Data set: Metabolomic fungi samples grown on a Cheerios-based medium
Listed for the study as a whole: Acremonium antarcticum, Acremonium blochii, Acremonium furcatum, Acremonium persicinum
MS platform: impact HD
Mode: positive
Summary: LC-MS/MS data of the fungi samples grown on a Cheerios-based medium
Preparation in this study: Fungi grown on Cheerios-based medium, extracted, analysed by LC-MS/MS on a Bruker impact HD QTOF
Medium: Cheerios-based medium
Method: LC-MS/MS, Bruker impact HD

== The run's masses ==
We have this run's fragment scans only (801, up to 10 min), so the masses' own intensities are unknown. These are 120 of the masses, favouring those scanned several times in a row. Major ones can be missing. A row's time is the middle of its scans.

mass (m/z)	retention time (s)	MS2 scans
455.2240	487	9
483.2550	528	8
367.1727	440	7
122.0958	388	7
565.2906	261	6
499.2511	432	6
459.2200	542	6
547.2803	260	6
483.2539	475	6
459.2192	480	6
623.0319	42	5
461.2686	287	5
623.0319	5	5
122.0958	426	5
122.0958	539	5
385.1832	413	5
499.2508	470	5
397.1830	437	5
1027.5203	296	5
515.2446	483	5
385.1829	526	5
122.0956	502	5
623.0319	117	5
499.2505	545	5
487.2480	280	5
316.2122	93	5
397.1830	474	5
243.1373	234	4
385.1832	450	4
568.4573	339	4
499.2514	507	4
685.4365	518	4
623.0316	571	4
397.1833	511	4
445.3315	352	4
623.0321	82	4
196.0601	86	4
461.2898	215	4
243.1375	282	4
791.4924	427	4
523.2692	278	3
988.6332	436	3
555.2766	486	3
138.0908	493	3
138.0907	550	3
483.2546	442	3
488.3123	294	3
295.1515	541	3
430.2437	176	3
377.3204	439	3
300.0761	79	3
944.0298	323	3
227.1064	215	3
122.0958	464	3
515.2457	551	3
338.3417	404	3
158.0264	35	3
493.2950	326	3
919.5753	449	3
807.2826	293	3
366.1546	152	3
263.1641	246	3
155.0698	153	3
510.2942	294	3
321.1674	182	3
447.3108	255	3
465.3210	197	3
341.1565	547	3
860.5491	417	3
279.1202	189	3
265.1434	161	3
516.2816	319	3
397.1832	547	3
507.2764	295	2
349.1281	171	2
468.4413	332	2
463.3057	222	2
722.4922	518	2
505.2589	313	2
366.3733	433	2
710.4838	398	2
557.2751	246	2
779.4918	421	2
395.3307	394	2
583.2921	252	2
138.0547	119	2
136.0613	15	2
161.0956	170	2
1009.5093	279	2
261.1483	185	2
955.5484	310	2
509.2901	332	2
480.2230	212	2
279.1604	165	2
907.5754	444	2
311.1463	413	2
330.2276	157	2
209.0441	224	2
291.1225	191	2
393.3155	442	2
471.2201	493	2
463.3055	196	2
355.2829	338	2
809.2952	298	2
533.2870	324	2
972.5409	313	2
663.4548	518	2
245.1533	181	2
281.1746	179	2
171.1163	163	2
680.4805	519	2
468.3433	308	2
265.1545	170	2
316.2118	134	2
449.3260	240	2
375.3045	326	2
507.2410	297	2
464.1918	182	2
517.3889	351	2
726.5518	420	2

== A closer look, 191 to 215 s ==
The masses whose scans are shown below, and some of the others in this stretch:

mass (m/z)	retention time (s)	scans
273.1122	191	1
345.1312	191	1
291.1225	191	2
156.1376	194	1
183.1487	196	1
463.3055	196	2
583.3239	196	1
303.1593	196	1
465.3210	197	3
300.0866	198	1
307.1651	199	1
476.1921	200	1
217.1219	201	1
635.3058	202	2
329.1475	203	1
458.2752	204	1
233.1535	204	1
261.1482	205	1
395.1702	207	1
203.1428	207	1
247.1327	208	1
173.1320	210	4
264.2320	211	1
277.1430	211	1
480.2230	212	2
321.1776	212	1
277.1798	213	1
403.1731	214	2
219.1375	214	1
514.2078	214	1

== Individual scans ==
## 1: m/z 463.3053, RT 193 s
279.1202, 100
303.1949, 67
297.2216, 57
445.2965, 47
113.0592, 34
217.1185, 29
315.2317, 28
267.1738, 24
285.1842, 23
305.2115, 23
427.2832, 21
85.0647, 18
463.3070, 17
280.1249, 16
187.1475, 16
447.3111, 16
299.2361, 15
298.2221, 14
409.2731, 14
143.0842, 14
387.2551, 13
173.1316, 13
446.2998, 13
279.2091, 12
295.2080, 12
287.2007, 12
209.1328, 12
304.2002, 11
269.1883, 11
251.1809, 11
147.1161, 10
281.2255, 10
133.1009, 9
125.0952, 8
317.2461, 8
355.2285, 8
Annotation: Composition C27H43O6+; not identified further. (p = 1.00).
Fragment ions:
- 463.3070 = precursor
- 445.2965 = C27H41O5+ (H2O lost)
- 427.2832 = C27H39O4+ (2 H2O lost)
- 409.2731 = C27H37O3+ (3 H2O lost)
- 387.2551 = C24H35O4+ (C3H8O2 lost)
- 317.2461 = C21H33O2+ (C6H10O4 lost)
- 315.2317 = C21H31O2+ (C6H12O4 lost)
- 305.2115 = C19H29O3+ (C8H14O3 lost)
- 303.1949 = C19H27O3+ (C8H16O3 lost)
- 299.2361 = C21H31O+ (C6H12O5 lost)
- 297.2216 = C21H29O+ (C6H14O5 lost)
- 287.2007 = C19H27O2+ (C8H16O4 lost)
- 285.1842 = C19H25O2+ (C8H18O4 lost)
- 281.2255 = C21H29+ (C6H14O6 lost)
- 279.1202 = C15H19O5+ (C12H24O lost)
- 269.1883 = C19H25O+ (C8H18O5 lost)
- 251.1809 = C19H23+
- 209.1328 = C16H17+
- 187.1475 = C14H19+
- 147.1161 = C11H15+
- 143.0842 = C11H11+
- 133.1009 = C10H13+
- 125.0952 = C8H13O+
- 113.0592 = C6H9O2+
- 85.0647 = C5H9O+

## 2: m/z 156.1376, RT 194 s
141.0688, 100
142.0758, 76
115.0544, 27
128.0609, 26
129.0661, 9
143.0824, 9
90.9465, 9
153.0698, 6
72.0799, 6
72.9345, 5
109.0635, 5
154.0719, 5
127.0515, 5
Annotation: Fragments with one fitting formula: 72.0799 C4H10N+. Formula: undetermined. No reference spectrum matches.

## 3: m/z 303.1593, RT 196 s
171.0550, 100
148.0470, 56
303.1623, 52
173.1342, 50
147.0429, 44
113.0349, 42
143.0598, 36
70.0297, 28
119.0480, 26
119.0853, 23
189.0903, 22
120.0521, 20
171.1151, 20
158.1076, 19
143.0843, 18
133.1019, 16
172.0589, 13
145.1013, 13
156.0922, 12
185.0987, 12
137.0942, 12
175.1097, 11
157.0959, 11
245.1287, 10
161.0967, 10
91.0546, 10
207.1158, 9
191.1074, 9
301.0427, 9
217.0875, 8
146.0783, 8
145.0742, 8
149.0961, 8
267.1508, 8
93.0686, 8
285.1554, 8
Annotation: Neutral losses: C5H8O4 to 171.1151. Fragments with one fitting formula: 145.1013 C11H13+, 133.1019 C10H13+, 119.0853 C9H11+, 91.0546 C7H7+, 70.0297 C3H4NO+. Formula: undetermined. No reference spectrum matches.

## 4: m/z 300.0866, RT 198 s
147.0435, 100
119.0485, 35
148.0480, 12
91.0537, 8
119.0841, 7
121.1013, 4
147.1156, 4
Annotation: Composition C16H14NO5+; not identified further. (p = 1.00). Likely class: Cinnamic acids and derivatives.
Fragment ions:
- 147.0435 = C9H7O2+ (C7H7NO3 lost)
- 119.0485 = C8H7O+ (C8H7NO4 lost)
- 91.0537 = C7H7+

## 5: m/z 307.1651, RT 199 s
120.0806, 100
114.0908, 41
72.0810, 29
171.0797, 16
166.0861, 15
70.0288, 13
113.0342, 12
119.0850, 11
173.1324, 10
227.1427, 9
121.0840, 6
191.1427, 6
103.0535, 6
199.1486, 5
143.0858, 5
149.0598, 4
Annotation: Ion C16H23N2O4+, likely [M+H]+ of C16H22N2O4; structure open. (p = 0.99). Likely class: Carboxylic acids and derivatives.
Candidates for C16H22N2O4 [M+H]+, with the chance of each:
- Acetyl-valyl-phenylalanine, CC(=O)NC(C(=O)NC(Cc1ccccc1)C(=O)O)C(C)C, p=0.44
- acetyl-phenylalanylvaline, CC(=O)NC(Cc1ccccc1)C(=O)NC(C(=O)O)C(C)C, p=0.04
- 2-[[(2S)-2-acetamidopentanoyl]amino]-3-phenylpropanoic acid, CCCC(NC(C)=O)C(=O)NC(Cc1ccccc1)C(=O)O (in silico), p=0.03
- not listed, p=0.49
Fragment ions:
- 199.1486 = C15H19+ (CH4N2O4 lost)
- 191.1427 = C13H19O+ (C3H4N2O3 lost)
- 171.0797 = C12H11O+ (C4H12N2O3 lost)
- 166.0861 = C9H12NO2+ (C7H11NO2 lost)
- 149.0598 = C9H9O2+ (C7H14N2O2 lost)
- 143.0858 = C11H11+ (C5H12N2O4 lost)
- 120.0806 = C8H10N+ (C8H13NO4 lost)
- 119.0850 = C9H11+ (C7H12N2O4 lost)
- 114.0908 = C6H12NO+ (C10H11NO3 lost)
- 113.0342 = C4H5N2O2+ (C12H18O2 lost)
- 103.0535 = C8H7+
- 72.0810 = C4H10N+
- 70.0288 = C3H4NO+

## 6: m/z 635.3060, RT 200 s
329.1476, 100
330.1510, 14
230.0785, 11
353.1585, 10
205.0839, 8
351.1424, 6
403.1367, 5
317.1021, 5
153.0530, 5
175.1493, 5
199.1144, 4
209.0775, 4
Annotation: Comes out with scan 5, and together they fit one molecule, C16H22N2O4, as [M+H]+ there and [2M+Na]+ here. [2M+Na]+ of C16H22N2O4; a weak lead is Acetyl-valyl-phenylalanine, CC(=O)NC(C(=O)NC(Cc1ccccc1)C(=O)O)C(C)C or something close to it. (p = 0.50). Likely class: Carboxylic acids and derivatives. Another ion of the same compound would help confirm this.
Fragment ions:
- 199.1144 = C6H16N4NaO2+

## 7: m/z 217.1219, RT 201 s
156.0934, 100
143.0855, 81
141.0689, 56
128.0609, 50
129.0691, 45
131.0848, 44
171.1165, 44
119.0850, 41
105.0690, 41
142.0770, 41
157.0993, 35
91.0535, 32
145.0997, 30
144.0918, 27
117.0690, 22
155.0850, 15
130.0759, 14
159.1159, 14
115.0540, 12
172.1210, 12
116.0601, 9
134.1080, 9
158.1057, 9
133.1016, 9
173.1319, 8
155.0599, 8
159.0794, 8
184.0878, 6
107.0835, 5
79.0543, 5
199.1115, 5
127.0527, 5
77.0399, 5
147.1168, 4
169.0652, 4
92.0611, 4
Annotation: Composition C14H17O2+; not identified further. (p = 1.00).
Fragment ions:
- 199.1115 = C14H15O+ (H2O lost)
- 171.1165 = C13H15+ (CH2O2 lost)
- 169.0652 = C12H9O+
- 159.1159 = C12H15+ (C2H2O2 lost)
- 159.0794 = C11H11O+ (C3H6O lost)
- 155.0850 = C12H11+ (C2H6O2 lost)
- 147.1168 = C11H15+ (C3H2O2 lost)
- 145.0997 = C11H13+ (C3H4O2 lost)
- 143.0855 = C11H11+ (C3H6O2 lost)
- 141.0689 = C11H9+ (C3H8O2 lost)
- 133.1016 = C10H13+ (C4H4O2 lost)
- 131.0848 = C10H11+ (C4H6O2 lost)
- 129.0691 = C10H9+ (C4H8O2 lost)
- 127.0527 = C10H7+ (C4H10O2 lost)
- 119.0850 = C9H11+ (C5H6O2 lost)
- 117.0690 = C9H9+ (C5H8O2 lost)
- 115.0540 = C9H7+ (C5H10O2 lost)
- 105.0690 = C8H9+ (C6H8O2 lost)
- 91.0535 = C7H7+ (C7H10O2 lost)
- 79.0543 = C6H7+ (C8H10O2 lost)

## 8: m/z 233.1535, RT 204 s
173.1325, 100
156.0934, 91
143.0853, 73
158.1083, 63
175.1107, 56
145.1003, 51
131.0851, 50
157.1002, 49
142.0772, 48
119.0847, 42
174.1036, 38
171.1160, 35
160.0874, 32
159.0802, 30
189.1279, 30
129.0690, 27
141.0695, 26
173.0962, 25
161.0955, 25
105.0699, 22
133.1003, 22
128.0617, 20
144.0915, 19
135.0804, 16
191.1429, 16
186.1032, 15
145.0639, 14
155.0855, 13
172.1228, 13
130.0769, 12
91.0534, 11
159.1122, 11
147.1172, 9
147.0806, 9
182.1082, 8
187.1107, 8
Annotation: Composition C15H21O2+; not identified further. (p = 1.00).
Fragment ions:
- 191.1429 = C13H19O+ (C2H2O lost)
- 189.1279 = C13H17O+ (C2H4O lost)
- 187.1107 = C13H15O+ (C2H6O lost)
- 175.1107 = C12H15O+ (C3H6O lost)
- 173.0962 = C12H13O+ (C3H8O lost)
- 171.1160 = C13H15+ (C2H6O2 lost)
- 161.0955 = C11H13O+ (C4H8O lost)
- 159.0802 = C11H11O+ (C4H10O lost)
- 157.1002 = C12H13+ (C3H8O2 lost)
- 155.0855 = C12H11+
- 147.1172 = C11H15+ (C4H6O2 lost)
- 147.0806 = C10H11O+ (C5H10O lost)
- 145.1003 = C11H13+ (C4H8O2 lost)
- 145.0639 = C10H9O+ (C5H12O lost)
- 143.0853 = C11H11+ (C4H10O2 lost)
- 135.0804 = C9H11O+ (C6H10O lost)
- 133.1003 = C10H13+ (C5H8O2 lost)
- 131.0851 = C10H11+ (C5H10O2 lost)
- 129.0690 = C10H9+ (C5H12O2 lost)
- 119.0847 = C9H11+ (C6H10O2 lost)
- 105.0699 = C8H9+ (C7H12O2 lost)
- 91.0534 = C7H7+ (C8H14O2 lost)

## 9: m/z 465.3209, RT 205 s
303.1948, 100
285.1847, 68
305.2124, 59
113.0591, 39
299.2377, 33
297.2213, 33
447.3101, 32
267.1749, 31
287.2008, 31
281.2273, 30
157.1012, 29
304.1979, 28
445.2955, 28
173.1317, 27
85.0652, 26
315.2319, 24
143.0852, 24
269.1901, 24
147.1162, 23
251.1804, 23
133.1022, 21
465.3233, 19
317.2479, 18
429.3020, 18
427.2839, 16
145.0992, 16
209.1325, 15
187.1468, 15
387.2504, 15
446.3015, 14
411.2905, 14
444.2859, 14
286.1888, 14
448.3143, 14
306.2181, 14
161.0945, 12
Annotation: Tentative composition C27H45O6+. A better scan would help confirm this. (p = 0.80).
Candidates for C27H44O6 [M+H]+, with the chance of each:
- atroviolacegenin, CC1C2C(CC3C4CC(O)C5CC(O)C(O)CC5(C)C4CCC32C)OC12CCC(CO)CO2, p=0.14
- Alliogenin, CC1CCC2(OC1)OC1CC3C4CC(O)C5(O)CC(O)C(O)CC5(C)C4CCC3(C)C1C2C, p=0.14
- not listed, p=0.72
Fragment ions:
- 465.3233 = precursor
- 447.3101 = C27H43O5+ (H2O lost)
- 429.3020 = C27H41O4+ (2 H2O lost)
- 411.2905 = C27H39O3+ (3 H2O lost)
- 387.2504 = C24H35O4+
- 317.2479 = C21H33O2+ (C6H12O4 lost)
- 315.2319 = C21H31O2+ (C6H14O4 lost)
- 305.2124 = C19H29O3+ (C8H16O3 lost)
- 303.1948 = C19H27O3+ (C8H18O3 lost)
- 299.2377 = C21H31O+ (C6H14O5 lost)
- 287.2008 = C19H27O2+ (C8H18O4 lost)
- 251.1804 = C19H23+
- 209.1325 = C16H17+
- 187.1468 = C14H19+
- 161.0945 = C11H13O+
- 157.1012 = C12H13+
- 147.1162 = C11H15+
- 143.0852 = C11H11+
- 113.0591 = C6H9O2+
- 85.0652 = C5H9O+

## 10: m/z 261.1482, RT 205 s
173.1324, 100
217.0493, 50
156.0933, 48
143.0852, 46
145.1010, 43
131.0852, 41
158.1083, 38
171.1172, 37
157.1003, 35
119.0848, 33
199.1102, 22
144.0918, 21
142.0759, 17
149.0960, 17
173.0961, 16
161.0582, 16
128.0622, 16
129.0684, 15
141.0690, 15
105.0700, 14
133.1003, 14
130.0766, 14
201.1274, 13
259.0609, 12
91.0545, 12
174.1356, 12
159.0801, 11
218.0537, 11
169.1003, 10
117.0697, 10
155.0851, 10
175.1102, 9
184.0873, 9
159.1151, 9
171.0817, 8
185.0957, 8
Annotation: Composition C16H21O3+; not identified further. (p = 1.00).
Fragment ions:
- 201.1274 = C14H17O+ (C2H4O2 lost)
- 199.1102 = C14H15O+ (C2H6O2 lost)
- 185.0957 = C13H13O+ (C3H8O2 lost)
- 175.1102 = C12H15O+ (C4H6O2 lost)
- 173.0961 = C12H13O+ (C4H8O2 lost)
- 171.1172 = C13H15+ (C3H6O3 lost)
- 169.1003 = C13H13+ (C3H8O3 lost)
- 161.0582 = C10H9O2+ (C6H12O lost)
- 159.0801 = C11H11O+ (C5H10O2 lost)
- 157.1003 = C12H13+ (C4H8O3 lost)
- 155.0851 = C12H11+ (C4H10O3 lost)
- 149.0960 = C10H13O+ (C6H8O2 lost)
- 145.1010 = C11H13+ (C5H8O3 lost)
- 143.0852 = C11H11+ (C5H10O3 lost)
- 141.0690 = C11H9+ (C5H12O3 lost)
- 133.1003 = C10H13+ (C6H8O3 lost)
- 131.0852 = C10H11+ (C6H10O3 lost)
- 129.0684 = C10H9+ (C6H12O3 lost)
- 119.0848 = C9H11+ (C7H10O3 lost)
- 117.0697 = C9H9+ (C7H12O3 lost)
- 105.0700 = C8H9+ (C8H12O3 lost)
- 91.0545 = C7H7+ (C9H14O3 lost)

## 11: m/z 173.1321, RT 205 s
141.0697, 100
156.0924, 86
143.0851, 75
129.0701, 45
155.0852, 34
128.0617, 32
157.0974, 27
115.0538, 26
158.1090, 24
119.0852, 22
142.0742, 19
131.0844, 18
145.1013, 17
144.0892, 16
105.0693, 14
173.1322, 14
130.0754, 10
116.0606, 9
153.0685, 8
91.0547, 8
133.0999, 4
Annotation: Composition C13H17+; not identified further.

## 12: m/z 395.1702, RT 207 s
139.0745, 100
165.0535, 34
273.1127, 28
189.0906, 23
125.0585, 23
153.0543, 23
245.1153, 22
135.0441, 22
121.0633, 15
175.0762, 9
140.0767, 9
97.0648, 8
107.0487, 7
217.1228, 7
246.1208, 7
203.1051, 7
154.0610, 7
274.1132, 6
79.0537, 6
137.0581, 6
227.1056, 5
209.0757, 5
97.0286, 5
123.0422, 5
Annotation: Tentative composition C20H27O8+. (p = 0.57).
Fragment ions:
- 273.1127 = C16H17O4+ (C4H10O4 lost)
- 245.1153 = C15H17O3+ (C5H10O5 lost)
- 227.1056 = C15H15O2+ (C5H12O6 lost)
- 217.1228 = C14H17O2+ (C6H10O6 lost)
- 203.1051 = C13H15O2+ (C7H12O6 lost)
- 189.0906 = C12H13O2+
- 175.0762 = C11H11O2+
- 165.0535 = C9H9O3+
- 153.0543 = C8H9O3+
- 139.0745 = C8H11O2+
- 137.0581 = C8H9O2+
- 135.0441 = C8H7O2+
- 125.0585 = C7H9O2+
- 121.0633 = C8H9O+
- 107.0487 = C7H7O+
- 97.0648 = C6H9O+
- 97.0286 = C5H5O2+
- 79.0537 = C6H7+

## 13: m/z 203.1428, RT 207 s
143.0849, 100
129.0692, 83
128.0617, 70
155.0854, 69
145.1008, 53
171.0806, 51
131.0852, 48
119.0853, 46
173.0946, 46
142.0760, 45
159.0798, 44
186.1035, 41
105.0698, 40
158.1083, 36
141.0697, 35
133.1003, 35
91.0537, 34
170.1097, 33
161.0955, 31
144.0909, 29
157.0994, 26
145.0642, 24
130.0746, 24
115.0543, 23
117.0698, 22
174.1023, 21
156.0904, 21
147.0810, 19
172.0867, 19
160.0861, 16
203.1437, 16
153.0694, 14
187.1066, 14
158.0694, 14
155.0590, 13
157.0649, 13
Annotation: Composition C14H19O+; not identified further. (p = 0.99).
Fragment ions:
- 203.1437 = precursor
- 173.0946 = C12H13O+ (C2H6 lost)
- 161.0955 = C11H13O+ (C3H6 lost)
- 159.0798 = C11H11O+ (C3H8 lost)
- 155.0854 = C12H11+
- 147.0810 = C10H11O+ (C4H8 lost)
- 145.1008 = C11H13+ (C3H6O lost)
- 145.0642 = C10H9O+ (C4H10 lost)
- 143.0849 = C11H11+ (C3H8O lost)
- 141.0697 = C11H9+
- 133.1003 = C10H13+ (C4H6O lost)
- 131.0852 = C10H11+ (C4H8O lost)
- 129.0692 = C10H9+ (C4H10O lost)
- 119.0853 = C9H11+ (C5H8O lost)
- 117.0698 = C9H9+ (C5H10O lost)
- 115.0543 = C9H7+ (C5H12O lost)
- 105.0698 = C8H9+ (C6H10O lost)
- 91.0537 = C7H7+ (C7H12O lost)

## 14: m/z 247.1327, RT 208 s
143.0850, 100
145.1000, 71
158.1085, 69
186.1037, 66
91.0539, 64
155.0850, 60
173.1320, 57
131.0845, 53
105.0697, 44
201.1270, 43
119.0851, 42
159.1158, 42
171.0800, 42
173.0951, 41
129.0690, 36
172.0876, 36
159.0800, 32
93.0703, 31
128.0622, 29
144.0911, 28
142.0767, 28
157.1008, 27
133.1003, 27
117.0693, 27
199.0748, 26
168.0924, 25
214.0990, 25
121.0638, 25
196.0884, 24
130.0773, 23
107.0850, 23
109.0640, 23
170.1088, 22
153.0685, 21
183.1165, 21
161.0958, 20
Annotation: Composition C15H19O3+; not identified further. (p = 1.00).
Fragment ions:
- 201.1270 = C14H17O+ (CH2O2 lost)
- 199.0748 = C13H11O2+
- 183.1165 = C14H15+ (CH2O2 + H2O lost)
- 173.0951 = C12H13O+ (C3H6O2 lost)
- 171.0800 = C12H11O+ (C3H8O2 lost)
- 161.0958 = C11H13O+ (C4H6O2 lost)
- 159.1158 = C12H15+ (C3H4O3 lost)
- 159.0800 = C11H11O+ (C4H8O2 lost)
- 157.1008 = C12H13+ (C3H6O3 lost)
- 155.0850 = C12H11+ (C3H8O3 lost)
- 153.0685 = C12H9+
- 145.1000 = C11H13+ (C4H6O3 lost)
- 143.0850 = C11H11+ (C4H8O3 lost)
- 133.1003 = C10H13+ (C5H6O3 lost)
- 131.0845 = C10H11+ (C5H8O3 lost)
- 129.0690 = C10H9+ (C5H10O3 lost)
- 121.0638 = C8H9O+ (C7H10O2 lost)
- 119.0851 = C9H11+ (C6H8O3 lost)
- 117.0693 = C9H9+ (C6H10O3 lost)
- 109.0640 = C7H9O+ (C8H10O2 lost)
- 107.0850 = C8H11+ (C7H8O3 lost)
- 105.0697 = C8H9+ (C7H10O3 lost)
- 93.0703 = C7H9+ (C8H10O3 lost)
- 91.0539 = C7H7+ (C8H12O3 lost)

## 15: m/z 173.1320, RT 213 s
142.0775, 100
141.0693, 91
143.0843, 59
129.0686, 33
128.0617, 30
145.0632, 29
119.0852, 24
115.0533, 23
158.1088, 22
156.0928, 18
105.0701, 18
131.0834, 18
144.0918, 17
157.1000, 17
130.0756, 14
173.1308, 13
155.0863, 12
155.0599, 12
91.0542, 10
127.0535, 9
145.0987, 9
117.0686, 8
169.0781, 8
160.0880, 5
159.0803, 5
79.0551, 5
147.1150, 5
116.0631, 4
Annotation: Composition C13H17+; not identified further.

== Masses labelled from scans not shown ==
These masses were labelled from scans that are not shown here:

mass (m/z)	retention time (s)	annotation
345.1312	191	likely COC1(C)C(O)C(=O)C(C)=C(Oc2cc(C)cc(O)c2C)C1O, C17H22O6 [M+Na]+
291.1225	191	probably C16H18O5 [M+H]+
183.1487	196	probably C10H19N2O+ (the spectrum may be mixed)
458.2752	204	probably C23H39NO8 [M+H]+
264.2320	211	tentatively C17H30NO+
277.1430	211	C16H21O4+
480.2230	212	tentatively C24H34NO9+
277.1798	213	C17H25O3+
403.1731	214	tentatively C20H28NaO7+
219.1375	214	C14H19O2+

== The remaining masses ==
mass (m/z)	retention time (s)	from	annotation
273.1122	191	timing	probably [M+H-H2O]+ of the molecule that gives 291.1225 (C16H18O5)
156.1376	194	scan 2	unknown
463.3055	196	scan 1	C27H43O6+
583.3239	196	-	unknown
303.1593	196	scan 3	unknown
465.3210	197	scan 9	tentatively C27H45O6+
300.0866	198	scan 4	C16H14NO5+
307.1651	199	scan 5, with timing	probably [M+H]+ of the molecule that gives 635.3058 (tentatively Acetyl-valyl-phenylalanine or an isomer)
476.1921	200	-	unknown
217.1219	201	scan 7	C14H17O2+
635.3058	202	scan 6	tentatively Acetyl-valyl-phenylalanine or an isomer, C16H22N2O4 [2M+Na]+
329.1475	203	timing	probably [M+Na]+ of the molecule that gives 635.3058 (tentatively Acetyl-valyl-phenylalanine or an isomer)
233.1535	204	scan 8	C15H21O2+
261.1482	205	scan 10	C16H21O3+
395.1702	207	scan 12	tentatively C20H27O8+
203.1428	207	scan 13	C14H19O+
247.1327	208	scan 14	C15H19O3+
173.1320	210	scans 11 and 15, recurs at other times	probably C13H17+ (perhaps background, or a peak's tail)
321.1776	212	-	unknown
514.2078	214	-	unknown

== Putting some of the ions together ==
- At 191 s, 2 masses probably come from one molecule, C16H18O5: 291.1225 [M+H]+ and 273.1122 [M+H-H2O]+.
- At 202 s, 3 masses probably come from one molecule, tentatively Acetyl-valyl-phenylalanine or an isomer (C16H22N2O4): 635.3058 [2M+Na]+, 307.1651 [M+H]+ and 329.1475 [M+Na]+.